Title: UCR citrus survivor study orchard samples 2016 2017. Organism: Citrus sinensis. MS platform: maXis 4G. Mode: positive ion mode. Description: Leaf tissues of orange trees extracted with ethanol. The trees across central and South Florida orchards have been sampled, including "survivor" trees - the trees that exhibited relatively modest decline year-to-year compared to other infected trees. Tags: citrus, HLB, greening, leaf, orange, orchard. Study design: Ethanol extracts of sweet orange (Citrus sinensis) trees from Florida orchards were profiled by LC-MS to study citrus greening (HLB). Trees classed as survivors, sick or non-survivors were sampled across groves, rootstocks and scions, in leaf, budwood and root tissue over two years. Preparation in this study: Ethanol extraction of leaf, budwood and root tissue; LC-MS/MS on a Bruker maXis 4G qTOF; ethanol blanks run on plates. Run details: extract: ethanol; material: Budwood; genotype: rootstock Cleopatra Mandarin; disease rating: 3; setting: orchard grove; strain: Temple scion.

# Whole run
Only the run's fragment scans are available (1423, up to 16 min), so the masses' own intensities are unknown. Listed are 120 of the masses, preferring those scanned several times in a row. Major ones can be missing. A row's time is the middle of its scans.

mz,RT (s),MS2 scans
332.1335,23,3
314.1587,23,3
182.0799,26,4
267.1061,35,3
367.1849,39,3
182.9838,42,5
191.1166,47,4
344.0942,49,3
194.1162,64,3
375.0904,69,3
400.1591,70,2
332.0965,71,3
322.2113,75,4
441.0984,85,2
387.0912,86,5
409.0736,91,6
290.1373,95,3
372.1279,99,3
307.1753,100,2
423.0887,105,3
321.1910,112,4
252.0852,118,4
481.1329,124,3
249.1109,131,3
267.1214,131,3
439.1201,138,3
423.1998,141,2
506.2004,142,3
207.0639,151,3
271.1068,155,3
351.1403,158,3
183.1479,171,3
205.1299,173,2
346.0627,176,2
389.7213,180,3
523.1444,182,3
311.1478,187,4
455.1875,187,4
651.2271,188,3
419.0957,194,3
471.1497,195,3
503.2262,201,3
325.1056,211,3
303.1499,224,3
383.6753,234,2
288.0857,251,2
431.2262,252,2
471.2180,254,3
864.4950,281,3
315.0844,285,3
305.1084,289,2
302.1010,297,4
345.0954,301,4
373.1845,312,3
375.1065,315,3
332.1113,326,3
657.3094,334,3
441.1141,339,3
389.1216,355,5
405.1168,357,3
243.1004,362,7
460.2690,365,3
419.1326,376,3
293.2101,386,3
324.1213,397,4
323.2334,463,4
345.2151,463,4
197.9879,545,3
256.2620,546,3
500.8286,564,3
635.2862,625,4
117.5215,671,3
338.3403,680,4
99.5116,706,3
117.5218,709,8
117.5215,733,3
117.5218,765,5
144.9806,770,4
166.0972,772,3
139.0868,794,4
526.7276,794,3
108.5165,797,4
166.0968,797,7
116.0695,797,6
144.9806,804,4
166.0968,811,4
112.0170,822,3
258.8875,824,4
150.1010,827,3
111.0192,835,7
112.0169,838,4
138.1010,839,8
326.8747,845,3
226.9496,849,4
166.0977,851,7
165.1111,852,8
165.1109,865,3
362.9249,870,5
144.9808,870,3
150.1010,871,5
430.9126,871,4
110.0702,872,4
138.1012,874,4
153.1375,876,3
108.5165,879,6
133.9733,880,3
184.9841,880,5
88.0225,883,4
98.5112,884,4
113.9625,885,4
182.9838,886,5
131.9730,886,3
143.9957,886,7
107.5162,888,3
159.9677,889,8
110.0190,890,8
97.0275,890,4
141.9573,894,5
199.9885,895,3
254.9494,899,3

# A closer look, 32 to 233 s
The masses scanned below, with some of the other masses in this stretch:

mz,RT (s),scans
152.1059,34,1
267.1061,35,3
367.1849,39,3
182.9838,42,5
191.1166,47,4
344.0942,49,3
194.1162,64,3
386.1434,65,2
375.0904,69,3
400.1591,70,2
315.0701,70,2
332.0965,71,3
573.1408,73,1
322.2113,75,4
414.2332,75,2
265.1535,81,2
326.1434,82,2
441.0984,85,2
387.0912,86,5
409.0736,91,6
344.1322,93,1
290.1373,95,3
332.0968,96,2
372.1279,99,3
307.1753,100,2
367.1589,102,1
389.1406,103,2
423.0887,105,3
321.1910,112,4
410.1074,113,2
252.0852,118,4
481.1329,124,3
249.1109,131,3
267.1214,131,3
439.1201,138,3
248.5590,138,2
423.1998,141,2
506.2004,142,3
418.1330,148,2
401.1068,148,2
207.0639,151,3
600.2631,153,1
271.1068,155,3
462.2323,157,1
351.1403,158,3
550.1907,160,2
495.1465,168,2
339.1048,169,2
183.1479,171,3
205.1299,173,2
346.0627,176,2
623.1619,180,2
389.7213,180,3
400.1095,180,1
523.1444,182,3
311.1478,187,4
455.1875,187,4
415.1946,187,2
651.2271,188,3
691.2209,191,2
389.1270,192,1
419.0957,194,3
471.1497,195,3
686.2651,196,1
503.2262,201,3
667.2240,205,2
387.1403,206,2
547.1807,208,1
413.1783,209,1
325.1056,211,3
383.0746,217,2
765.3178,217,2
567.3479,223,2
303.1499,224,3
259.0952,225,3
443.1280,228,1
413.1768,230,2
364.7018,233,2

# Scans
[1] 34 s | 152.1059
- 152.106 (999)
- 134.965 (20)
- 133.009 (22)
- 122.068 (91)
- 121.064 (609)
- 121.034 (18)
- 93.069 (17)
The ion is C9H14NO+.
Fragment ions:
  121.064 C8H9O+
  152.106 C9H14NO+ (precursor)

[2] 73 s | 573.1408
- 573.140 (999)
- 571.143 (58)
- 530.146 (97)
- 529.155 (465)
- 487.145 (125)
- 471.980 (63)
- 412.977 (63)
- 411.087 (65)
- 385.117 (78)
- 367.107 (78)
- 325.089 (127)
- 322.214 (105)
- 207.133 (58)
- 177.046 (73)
Neutral losses: C6H10O5 to 411.087. No confident formula. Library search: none.

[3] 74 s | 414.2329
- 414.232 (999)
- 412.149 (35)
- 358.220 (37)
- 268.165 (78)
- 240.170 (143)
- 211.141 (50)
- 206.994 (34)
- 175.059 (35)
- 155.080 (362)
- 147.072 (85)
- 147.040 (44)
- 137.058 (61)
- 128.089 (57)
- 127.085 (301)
Tentative composition C18H32N5O6+.
Fragment ions:
  127.085 C6H11N2O+
  147.040 C4H7N2O4+
  155.080 C7H11N2O2+
  175.059 C7H11O5+
  211.141 C6H19N4O4+
  240.170 C12H22N3O2+
  268.165 C13H22N3O3+
  414.232 C18H32N5O6+ (precursor)
Structure candidates for C18H31N5O6 [M+H]+, most likely first:
  CCC(C)C(NC(=O)C1CCCN1C(=O)CN)C(=O)NC(CCC(N)=O)C(=O)O (in silico), p=0.08
  CC(C)CC(NC(=O)C1CCCN1C(=O)CN)C(=O)NC(CCC(N)=O)C(=O)O (in silico), p=0.04
  something else, p=0.88

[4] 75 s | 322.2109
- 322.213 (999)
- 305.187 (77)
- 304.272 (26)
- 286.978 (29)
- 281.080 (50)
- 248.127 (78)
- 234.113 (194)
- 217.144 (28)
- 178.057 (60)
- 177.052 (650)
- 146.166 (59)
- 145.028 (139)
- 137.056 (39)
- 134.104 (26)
Ion C17H28N3O3+, likely [M+H]+ of C17H27N3O3; structure open.
Fragment ions:
  145.028 C9H5O2+
  146.166 C7H20N3+
  234.113 C13H16NO3+
  248.127 C14H18NO3+
  305.187 C17H25N2O3+
  322.213 C17H28N3O3+ (precursor)

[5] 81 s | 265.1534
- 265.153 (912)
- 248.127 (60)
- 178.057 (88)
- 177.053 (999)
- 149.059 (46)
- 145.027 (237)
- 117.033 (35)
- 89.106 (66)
Feruloylputrescine, C14H20N2O3, [M+H]+, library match (level 2). SMILES COc1cc(C=CC(=O)NCCCCN)ccc1O. Compound class: Phenylpropanoids and polyketides / Cinnamic acids and derivatives.
Fragment ions:
  89.106 C4H13N2+ from *NCCCCN
  117.033 C8H5O+
  145.027 C9H5O2+
  149.059 C9H9O2+ from *C=Cc1ccc(O)c(OC)c1
  177.053 C10H9O3+ feruloyl acylium
  248.127 C14H18NO3+
  265.153 C14H21N2O3+ (precursor)

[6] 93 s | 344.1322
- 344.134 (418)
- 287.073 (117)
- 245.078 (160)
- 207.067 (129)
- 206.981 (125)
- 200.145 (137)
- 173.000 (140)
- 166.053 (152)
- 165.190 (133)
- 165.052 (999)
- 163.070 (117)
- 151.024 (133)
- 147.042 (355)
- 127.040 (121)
The ion is C15H22NO8+. This scan alone may not settle the call. Some main peaks are unassigned, so the spectrum may be mixed.

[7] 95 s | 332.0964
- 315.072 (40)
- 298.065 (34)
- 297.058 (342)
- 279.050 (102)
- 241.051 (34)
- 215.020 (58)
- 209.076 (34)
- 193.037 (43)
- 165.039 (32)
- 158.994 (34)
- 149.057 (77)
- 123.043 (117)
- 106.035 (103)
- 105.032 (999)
Ion C13H18NO9+, likely [M+NH4]+ of C13H14O9; structure open.
Fragment ions:
  105.032 C7H5O+
  123.043 C7H7O2+
  279.050 C13H11O7+
  297.058 C13H13O8+
Structure candidates for C13H14O9 [M+NH4]+, most likely first:
  2-benzoyloxy-3,4,5-trihydroxyhexanedioic acid, O=C(OC(C(=O)O)C(O)C(O)C(O)C(=O)O)c1ccccc1, p=0.50
  O=C(OC(C(O)C(=O)O)C(O)C(O)C(=O)O)c1ccccc1 (in silico), p=0.04
  something else, p=0.46

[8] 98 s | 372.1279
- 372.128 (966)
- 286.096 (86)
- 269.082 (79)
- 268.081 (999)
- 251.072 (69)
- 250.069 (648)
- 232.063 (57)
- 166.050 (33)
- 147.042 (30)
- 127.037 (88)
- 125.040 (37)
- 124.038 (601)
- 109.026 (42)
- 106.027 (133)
Ion C16H22NO9+, likely [M+H]+ of C16H21NO9; structure open.
Fragment ions:
  106.027 C6H4NO+
  124.038 C6H6NO2+
  127.037 C6H7O3+
  250.069 C12H12NO5+
  268.081 C12H14NO6+
  372.128 C16H22NO9+ (precursor)
Structure candidates for C16H21NO9 [M+H]+, most likely first:
  CC(C)(OC1OC(COC(=O)c2cccnc2)C(O)C(O)C1O)C(=O)O (in silico), p=0.13
  something else, p=0.87

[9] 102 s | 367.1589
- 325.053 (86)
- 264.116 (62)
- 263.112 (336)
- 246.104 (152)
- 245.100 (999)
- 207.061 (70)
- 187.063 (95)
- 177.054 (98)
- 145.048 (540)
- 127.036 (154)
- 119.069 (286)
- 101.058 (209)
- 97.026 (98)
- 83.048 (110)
Ion C15H27O10+, likely [M+H]+ of C15H26O10; structure open. Likely class: Saccharolipids.
Fragment ions:
  83.048 C5H7O+
  101.058 C5H9O2+
  119.069 C5H11O3+
  145.048 C6H9O4+
  177.054 C10H9O3+
  245.100 C11H17O6+
  263.112 C11H19O7+

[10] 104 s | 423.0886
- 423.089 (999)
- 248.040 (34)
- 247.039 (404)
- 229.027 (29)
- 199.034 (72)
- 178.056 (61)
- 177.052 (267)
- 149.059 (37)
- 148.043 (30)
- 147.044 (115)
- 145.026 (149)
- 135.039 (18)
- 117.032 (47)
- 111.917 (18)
Ion C17H20NaO11+, likely [M+Na]+ of C17H20O11; structure open.
Fragment ions:
  117.032 C8H5O+
  145.026 C7H6NaO2+
  147.044 C9H7O2+
  149.059 C9H9O2+
  177.052 C8H10NaO3+
  423.089 C17H20NaO11+ (precursor)

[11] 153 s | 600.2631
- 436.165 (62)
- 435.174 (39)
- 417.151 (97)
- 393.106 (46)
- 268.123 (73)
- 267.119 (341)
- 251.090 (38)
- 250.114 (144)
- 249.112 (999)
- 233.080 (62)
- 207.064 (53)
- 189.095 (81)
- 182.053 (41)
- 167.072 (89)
Likely Lyoniresinol 9'-glucoside, COc1cc(C2c3c(cc(OC)c(O)c3OC)CC(CO)C2COC2OC(CO)C(O)C(O)C2O)cc(OC)c1O or a close isomer (C28H38O13, [M+NH4]+).
Fragment ions:
  207.064 C11H11O4+
  233.080 C13H13O4+
  249.112 C14H17O4+
Structure candidates for C28H38O13 [M+NH4]+, most likely first:
  Lyoniresinol 9'-glucoside, COc1cc(C2c3c(cc(OC)c(O)c3OC)CC(CO)C2COC2OC(CO)C(O)C(O)C2O)cc(OC)c1O, p=0.44
  Lyoniresinol 9-glucoside, COc1cc(C2c3c(cc(OC)c(O)c3OC)CC(COC3OC(CO)C(O)C(O)C3O)C2CO)cc(OC)c1O, p=0.04
  COc1cc(C2c3cc(OC)c(OC4OC(CO)C(O)C(O)C4O)c(OC)c3CC(CO)C2CO)cc(OC)c1O, p=0.04
  something else, p=0.48

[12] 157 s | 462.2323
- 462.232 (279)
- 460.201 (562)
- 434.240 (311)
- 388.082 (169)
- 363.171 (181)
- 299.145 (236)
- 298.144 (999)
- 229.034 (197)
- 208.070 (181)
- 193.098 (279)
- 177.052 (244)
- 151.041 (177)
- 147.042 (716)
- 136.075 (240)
Ion C22H32N5O6+, likely [M+H]+ of C22H31N5O6; structure open. Likely class: Carboxylic acids and derivatives. This scan alone may not settle the call.
Fragment ions:
  136.075 C8H10NO+
  193.098 C10H13N2O2+
  208.070 C9H10N3O3+
  298.144 C18H20NO3+
  434.240 C21H32N5O5+
  462.232 C22H32N5O6+ (precursor)

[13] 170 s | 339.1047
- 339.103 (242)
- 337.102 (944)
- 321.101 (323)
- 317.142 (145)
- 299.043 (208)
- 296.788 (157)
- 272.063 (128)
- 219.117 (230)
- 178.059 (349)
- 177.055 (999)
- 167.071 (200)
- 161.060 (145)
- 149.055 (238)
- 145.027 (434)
Tentative composition C16H19O8+. This scan alone may not settle the call. Some main peaks are unassigned, so the spectrum may be mixed.

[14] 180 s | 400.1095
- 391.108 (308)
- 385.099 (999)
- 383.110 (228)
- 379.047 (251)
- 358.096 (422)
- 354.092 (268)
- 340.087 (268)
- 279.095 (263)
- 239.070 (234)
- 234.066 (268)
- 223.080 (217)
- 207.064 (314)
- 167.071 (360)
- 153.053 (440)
Neutral losses: C2H2O to 358.096, C2H4O2 to 340.087. No confident formula. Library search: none.

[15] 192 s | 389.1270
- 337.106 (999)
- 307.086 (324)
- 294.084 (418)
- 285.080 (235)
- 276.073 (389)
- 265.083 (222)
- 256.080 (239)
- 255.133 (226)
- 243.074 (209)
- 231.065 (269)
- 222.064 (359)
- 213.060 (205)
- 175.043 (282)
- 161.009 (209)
Formula candidates: C18H21N4O4S+, score 0.28. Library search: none.

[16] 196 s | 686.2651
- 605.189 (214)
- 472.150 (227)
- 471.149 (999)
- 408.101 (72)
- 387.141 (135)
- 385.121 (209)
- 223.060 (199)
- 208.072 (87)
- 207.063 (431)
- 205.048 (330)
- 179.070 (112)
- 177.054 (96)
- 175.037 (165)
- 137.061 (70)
Tentative composition C31H44NO16+. Another ion of the same compound would help confirm this.
Fragment ions:
  137.061 C8H9O2+
  175.037 C10H7O3+
  177.054 C10H9O3+
  179.070 C10H11O3+
  205.048 C11H9O4+
  223.060 C11H11O5+
  387.141 C21H23O7+
  408.101 C11H22NO15+
  471.149 C21H27O12+
  605.189 C29H33O14+

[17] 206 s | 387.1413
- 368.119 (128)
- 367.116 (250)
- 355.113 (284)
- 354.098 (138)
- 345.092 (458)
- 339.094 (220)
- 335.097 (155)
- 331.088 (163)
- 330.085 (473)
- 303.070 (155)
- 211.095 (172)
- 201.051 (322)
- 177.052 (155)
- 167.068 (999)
Neutral losses: CH4O to 355.113, C3H6 to 345.092. No confident formula. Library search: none.

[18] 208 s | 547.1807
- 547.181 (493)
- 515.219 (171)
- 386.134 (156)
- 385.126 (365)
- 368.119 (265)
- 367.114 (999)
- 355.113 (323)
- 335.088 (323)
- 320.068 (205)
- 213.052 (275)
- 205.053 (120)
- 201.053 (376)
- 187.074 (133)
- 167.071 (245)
Tentative composition C27H31O12+.
Fragment ions:
  167.071 C9H11O3+
  187.074 C12H11O2+
  201.053 C12H9O3+
  335.088 C20H15O5+
  367.114 C21H19O6+
  385.126 C21H21O7+
  547.181 C27H31O12+ (precursor)

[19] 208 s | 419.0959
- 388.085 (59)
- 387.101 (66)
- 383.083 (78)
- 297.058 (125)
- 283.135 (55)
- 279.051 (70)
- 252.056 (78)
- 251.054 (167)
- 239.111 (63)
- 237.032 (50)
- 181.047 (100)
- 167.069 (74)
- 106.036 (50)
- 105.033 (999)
Tentative composition C20H19O10+. This scan alone may not settle the call.
Fragment ions:
  105.033 C7H5O+
  167.069 C9H11O3+
  251.054 C12H11O6+
  279.051 C13H11O7+
  297.058 C13H13O8+

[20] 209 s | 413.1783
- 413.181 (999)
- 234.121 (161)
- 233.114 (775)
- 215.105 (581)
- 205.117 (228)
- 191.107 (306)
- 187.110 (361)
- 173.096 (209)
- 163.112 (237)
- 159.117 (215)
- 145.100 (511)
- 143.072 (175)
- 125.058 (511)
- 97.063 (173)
The ion is C20H29O9+. This scan alone may not settle the call.
Fragment ions:
  97.063 C6H9O+
  125.058 C7H9O2+
  145.100 C11H13+
  159.117 C12H15+
  163.112 C11H15O+
  173.096 C12H13O+
  187.110 C13H15O+
  191.107 C12H15O2+
  215.105 C14H15O2+
  413.181 C20H29O9+ (precursor)

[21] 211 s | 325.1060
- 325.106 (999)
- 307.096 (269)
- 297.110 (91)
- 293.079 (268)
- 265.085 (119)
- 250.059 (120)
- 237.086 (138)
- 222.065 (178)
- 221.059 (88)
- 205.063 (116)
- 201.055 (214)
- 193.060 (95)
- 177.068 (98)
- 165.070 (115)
Ion C19H17O5+, likely [M+H]+ of C19H16O5; structure open.
Fragment ions:
  165.070 C13H9+
  177.068 C14H9+
  201.055 C12H9O3+
  205.063 C15H9O+
  221.059 C15H9O2+
  265.085 C17H13O3+
  293.079 C18H13O4+
  297.110 C18H17O4+
  307.096 C19H15O4+
  325.106 C19H17O5+ (precursor)

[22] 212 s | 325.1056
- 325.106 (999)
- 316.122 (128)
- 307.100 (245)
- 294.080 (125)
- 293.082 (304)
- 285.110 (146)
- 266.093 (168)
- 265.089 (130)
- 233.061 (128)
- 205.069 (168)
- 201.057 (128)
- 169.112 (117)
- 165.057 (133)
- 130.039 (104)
The ion is C19H17O5+. This scan alone may not settle the call.

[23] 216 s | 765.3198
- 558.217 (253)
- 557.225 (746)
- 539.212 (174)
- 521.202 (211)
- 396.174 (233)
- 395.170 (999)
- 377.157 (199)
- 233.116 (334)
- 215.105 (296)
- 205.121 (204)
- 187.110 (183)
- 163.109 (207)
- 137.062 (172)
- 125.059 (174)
Tentative composition C34H53O19+.
Fragment ions:
  125.059 C7H9O2+
  187.110 C13H15O+
  205.121 C13H17O2+
  215.105 C14H15O2+
  233.116 C14H17O3+
  377.157 C20H25O7+
  395.170 C20H27O8+
  539.212 C26H35O12+

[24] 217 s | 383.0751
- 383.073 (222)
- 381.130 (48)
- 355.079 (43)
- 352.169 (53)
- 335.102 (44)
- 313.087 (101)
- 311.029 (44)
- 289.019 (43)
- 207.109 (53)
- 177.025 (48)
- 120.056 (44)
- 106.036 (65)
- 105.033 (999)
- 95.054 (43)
Formula candidates: C18H15ClF3N2O2+, score 0.61; C17H15F3N2O3P+, score 0.39. Top candidate: [M+H]+ of C18H14ClF3N2O2. If C18H15ClF3N2O2+: peaks explained: 355.079 C17H15ClF3N2O+, 335.102 C17H14F3N2O2+, 313.087 C18H15ClFN2+, 289.019 C14H7ClFN2O2+, 120.056 C5H11ClN+, 105.033 C7H5O+. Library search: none.

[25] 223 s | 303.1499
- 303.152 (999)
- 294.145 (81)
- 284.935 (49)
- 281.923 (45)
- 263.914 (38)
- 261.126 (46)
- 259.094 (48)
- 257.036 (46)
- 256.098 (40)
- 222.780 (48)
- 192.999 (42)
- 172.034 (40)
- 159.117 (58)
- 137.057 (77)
By mass alone: 159.117 C12H15+. No confident formula. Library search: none.

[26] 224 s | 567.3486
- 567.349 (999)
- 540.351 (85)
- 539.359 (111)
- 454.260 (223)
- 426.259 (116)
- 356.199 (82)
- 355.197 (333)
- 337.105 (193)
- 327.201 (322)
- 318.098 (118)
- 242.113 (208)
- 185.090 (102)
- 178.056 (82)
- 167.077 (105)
Ion C27H47N6O7+, likely [M+H]+ of C27H46N6O7; structure open.
Fragment ions:
  242.113 C10H16N3O4+
  337.105 C15H17N2O7+
  355.197 C16H27N4O5+
  426.259 C21H36N3O6+
  567.349 C27H47N6O7+ (precursor)
Structure candidates for C27H46N6O7 [M+H]+, most likely first:
  Cyclo(glycylleucylvalylleucylprolylseryl), CC(C)CC1N=C(O)C(C(C)C)N=C(O)C(CC(C)C)N=C(O)CN=C(O)C(CO)N=C(O)C2CCCN2C1=O, p=0.38
  something else, p=0.62

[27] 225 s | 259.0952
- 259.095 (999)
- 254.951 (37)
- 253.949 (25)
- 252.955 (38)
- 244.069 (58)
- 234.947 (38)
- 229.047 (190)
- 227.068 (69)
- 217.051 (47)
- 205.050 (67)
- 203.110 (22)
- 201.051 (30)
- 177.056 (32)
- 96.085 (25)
Tentative composition C15H15O4+.
Fragment ions:
  177.056 C10H9O3+
  205.050 C11H9O4+
  217.051 C12H9O4+
  227.068 C14H11O3+
  229.047 C13H9O4+
  259.095 C15H15O4+ (precursor)
Structure candidates for C15H14O4 [M+H]+, most likely first:
  5-Methoxyseselin, COc1cc2c(c3oc(=O)ccc13)C=CC(C)(C)O2, p=0.10
  something else, p=0.90

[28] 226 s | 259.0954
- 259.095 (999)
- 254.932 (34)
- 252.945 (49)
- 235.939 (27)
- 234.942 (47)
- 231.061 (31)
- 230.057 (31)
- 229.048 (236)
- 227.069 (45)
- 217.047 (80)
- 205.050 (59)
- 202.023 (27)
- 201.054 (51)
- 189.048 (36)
Tentative composition C15H15O4+.
Fragment ions:
  201.054 C12H9O3+
  205.050 C11H9O4+
  227.069 C14H11O3+
  229.048 C13H9O4+
  259.095 C15H15O4+ (precursor)
Structure candidates for C15H14O4 [M+H]+, most likely first:
  5-Methoxyseselin, COc1cc2c(c3oc(=O)ccc13)C=CC(C)(C)O2, p=0.10
  4-methoxy-8,8-dimethylpyrano[2,3-f]chromen-2-one, COc1cc(=O)oc2c3c(ccc12)OC(C)(C)C=C3, p=0.08
  Alloxanthoxyletin, COc1cc2oc(=O)ccc2c2c1C=CC(C)(C)O2, p=0.04
  something else, p=0.78

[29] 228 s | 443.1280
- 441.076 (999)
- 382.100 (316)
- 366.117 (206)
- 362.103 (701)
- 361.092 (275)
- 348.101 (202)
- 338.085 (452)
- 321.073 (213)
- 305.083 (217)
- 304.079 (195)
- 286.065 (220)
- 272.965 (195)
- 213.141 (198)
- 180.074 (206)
No confident formula. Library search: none.

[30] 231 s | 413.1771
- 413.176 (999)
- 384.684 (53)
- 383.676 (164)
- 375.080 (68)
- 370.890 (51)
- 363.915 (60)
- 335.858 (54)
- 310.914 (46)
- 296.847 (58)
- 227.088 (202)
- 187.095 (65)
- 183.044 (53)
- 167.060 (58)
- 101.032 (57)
Tentative composition C20H29O9+. This scan alone may not settle the call.

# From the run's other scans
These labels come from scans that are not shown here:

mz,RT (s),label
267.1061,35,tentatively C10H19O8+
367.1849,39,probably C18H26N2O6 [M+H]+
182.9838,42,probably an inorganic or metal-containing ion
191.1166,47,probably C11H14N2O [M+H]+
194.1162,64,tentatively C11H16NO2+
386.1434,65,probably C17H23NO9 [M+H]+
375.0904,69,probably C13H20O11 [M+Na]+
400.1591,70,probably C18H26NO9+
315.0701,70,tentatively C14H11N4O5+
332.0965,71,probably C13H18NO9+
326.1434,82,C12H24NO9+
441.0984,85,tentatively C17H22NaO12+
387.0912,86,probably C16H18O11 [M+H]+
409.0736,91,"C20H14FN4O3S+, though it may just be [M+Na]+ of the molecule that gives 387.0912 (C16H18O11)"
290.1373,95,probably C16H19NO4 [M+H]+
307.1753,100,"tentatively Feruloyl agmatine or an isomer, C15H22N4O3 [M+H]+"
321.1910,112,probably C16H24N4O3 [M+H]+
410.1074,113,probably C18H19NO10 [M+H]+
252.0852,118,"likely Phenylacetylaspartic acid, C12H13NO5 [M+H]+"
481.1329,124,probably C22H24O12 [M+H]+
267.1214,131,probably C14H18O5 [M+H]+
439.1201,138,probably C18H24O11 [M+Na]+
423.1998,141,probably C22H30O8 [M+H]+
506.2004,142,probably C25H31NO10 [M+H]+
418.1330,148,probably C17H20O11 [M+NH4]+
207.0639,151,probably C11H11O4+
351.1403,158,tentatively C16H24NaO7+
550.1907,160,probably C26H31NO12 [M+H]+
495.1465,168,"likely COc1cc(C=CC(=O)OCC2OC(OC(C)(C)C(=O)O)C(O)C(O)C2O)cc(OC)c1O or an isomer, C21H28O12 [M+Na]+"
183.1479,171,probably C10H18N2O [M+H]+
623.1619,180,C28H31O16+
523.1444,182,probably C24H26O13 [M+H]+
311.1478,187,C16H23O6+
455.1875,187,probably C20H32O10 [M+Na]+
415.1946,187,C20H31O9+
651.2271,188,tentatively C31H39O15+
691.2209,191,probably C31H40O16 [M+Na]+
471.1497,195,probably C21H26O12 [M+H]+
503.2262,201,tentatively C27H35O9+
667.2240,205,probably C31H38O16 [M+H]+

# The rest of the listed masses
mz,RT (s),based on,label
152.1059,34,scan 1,C9H14NO+
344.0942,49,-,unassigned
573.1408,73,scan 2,unassigned
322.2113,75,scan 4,probably C17H27N3O3 [M+H]+
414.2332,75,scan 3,tentatively C18H32N5O6+
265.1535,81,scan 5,"putatively Feruloylputrescine, C14H20N2O3 [M+H]+"
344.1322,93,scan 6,probably C15H22NO8+ (the spectrum may be mixed)
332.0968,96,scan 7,probably C13H14O9 [M+NH4]+
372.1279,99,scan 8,probably C16H21NO9 [M+H]+
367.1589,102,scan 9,probably C15H26O10 [M+H]+
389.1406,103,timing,probably [M+Na]+ of the molecule that gives 367.1589 (C15H26O10)
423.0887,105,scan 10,probably C17H20O11 [M+Na]+
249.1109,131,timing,probably [M+H-H2O]+ of the molecule that gives 267.1214 (C14H18O5)
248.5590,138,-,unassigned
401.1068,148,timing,probably [M+H]+ of the molecule that gives 418.1330 (C17H20O11)
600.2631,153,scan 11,"likely Lyoniresinol 9'-glucoside or an isomer, C28H38O13 [M+NH4]+"
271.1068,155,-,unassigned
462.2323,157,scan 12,probably C22H31N5O6 [M+H]+
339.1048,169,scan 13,tentatively C16H19O8+ (the spectrum may be mixed)
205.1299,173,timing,probably [M+Na]+ of the molecule that gives 183.1479 (C10H18N2O)
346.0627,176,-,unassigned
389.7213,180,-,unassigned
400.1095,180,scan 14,unassigned
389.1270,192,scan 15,unassigned
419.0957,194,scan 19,tentatively C20H19O10+
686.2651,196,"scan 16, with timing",probably [M+NH4]+ of the molecule that gives 691.2209 (C31H40O16)
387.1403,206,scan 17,unassigned
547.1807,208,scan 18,tentatively C27H31O12+
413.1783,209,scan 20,probably C20H29O9+
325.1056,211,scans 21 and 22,probably C19H16O5 [M+H]+
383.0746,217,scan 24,unassigned
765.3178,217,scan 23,tentatively C34H53O19+
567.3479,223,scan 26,probably C27H46N6O7 [M+H]+
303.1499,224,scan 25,unassigned
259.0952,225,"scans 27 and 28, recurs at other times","tentatively C15H15O4+ (perhaps background, or a peak's tail)"
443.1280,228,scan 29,unassigned
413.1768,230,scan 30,tentatively C20H29O9+
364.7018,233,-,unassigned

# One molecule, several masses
- At 102 s, 2 masses probably come from one molecule, C15H26O10: 367.1589 [M+H]+ and 389.1406 [M+Na]+.
- At 131 s, 2 masses probably come from one molecule, C14H18O5: 267.1214 [M+H]+ and 249.1109 [M+H-H2O]+.
- At 148 s, 2 masses probably come from one molecule, C17H20O11: 418.1330 [M+NH4]+ and 401.1068 [M+H]+.
- At 171 s, 2 masses probably come from one molecule, C10H18N2O: 183.1479 [M+H]+ and 205.1299 [M+Na]+.
- At 191 s, 2 masses probably come from one molecule, C31H40O16: 691.2209 [M+Na]+ and 686.2651 [M+NH4]+.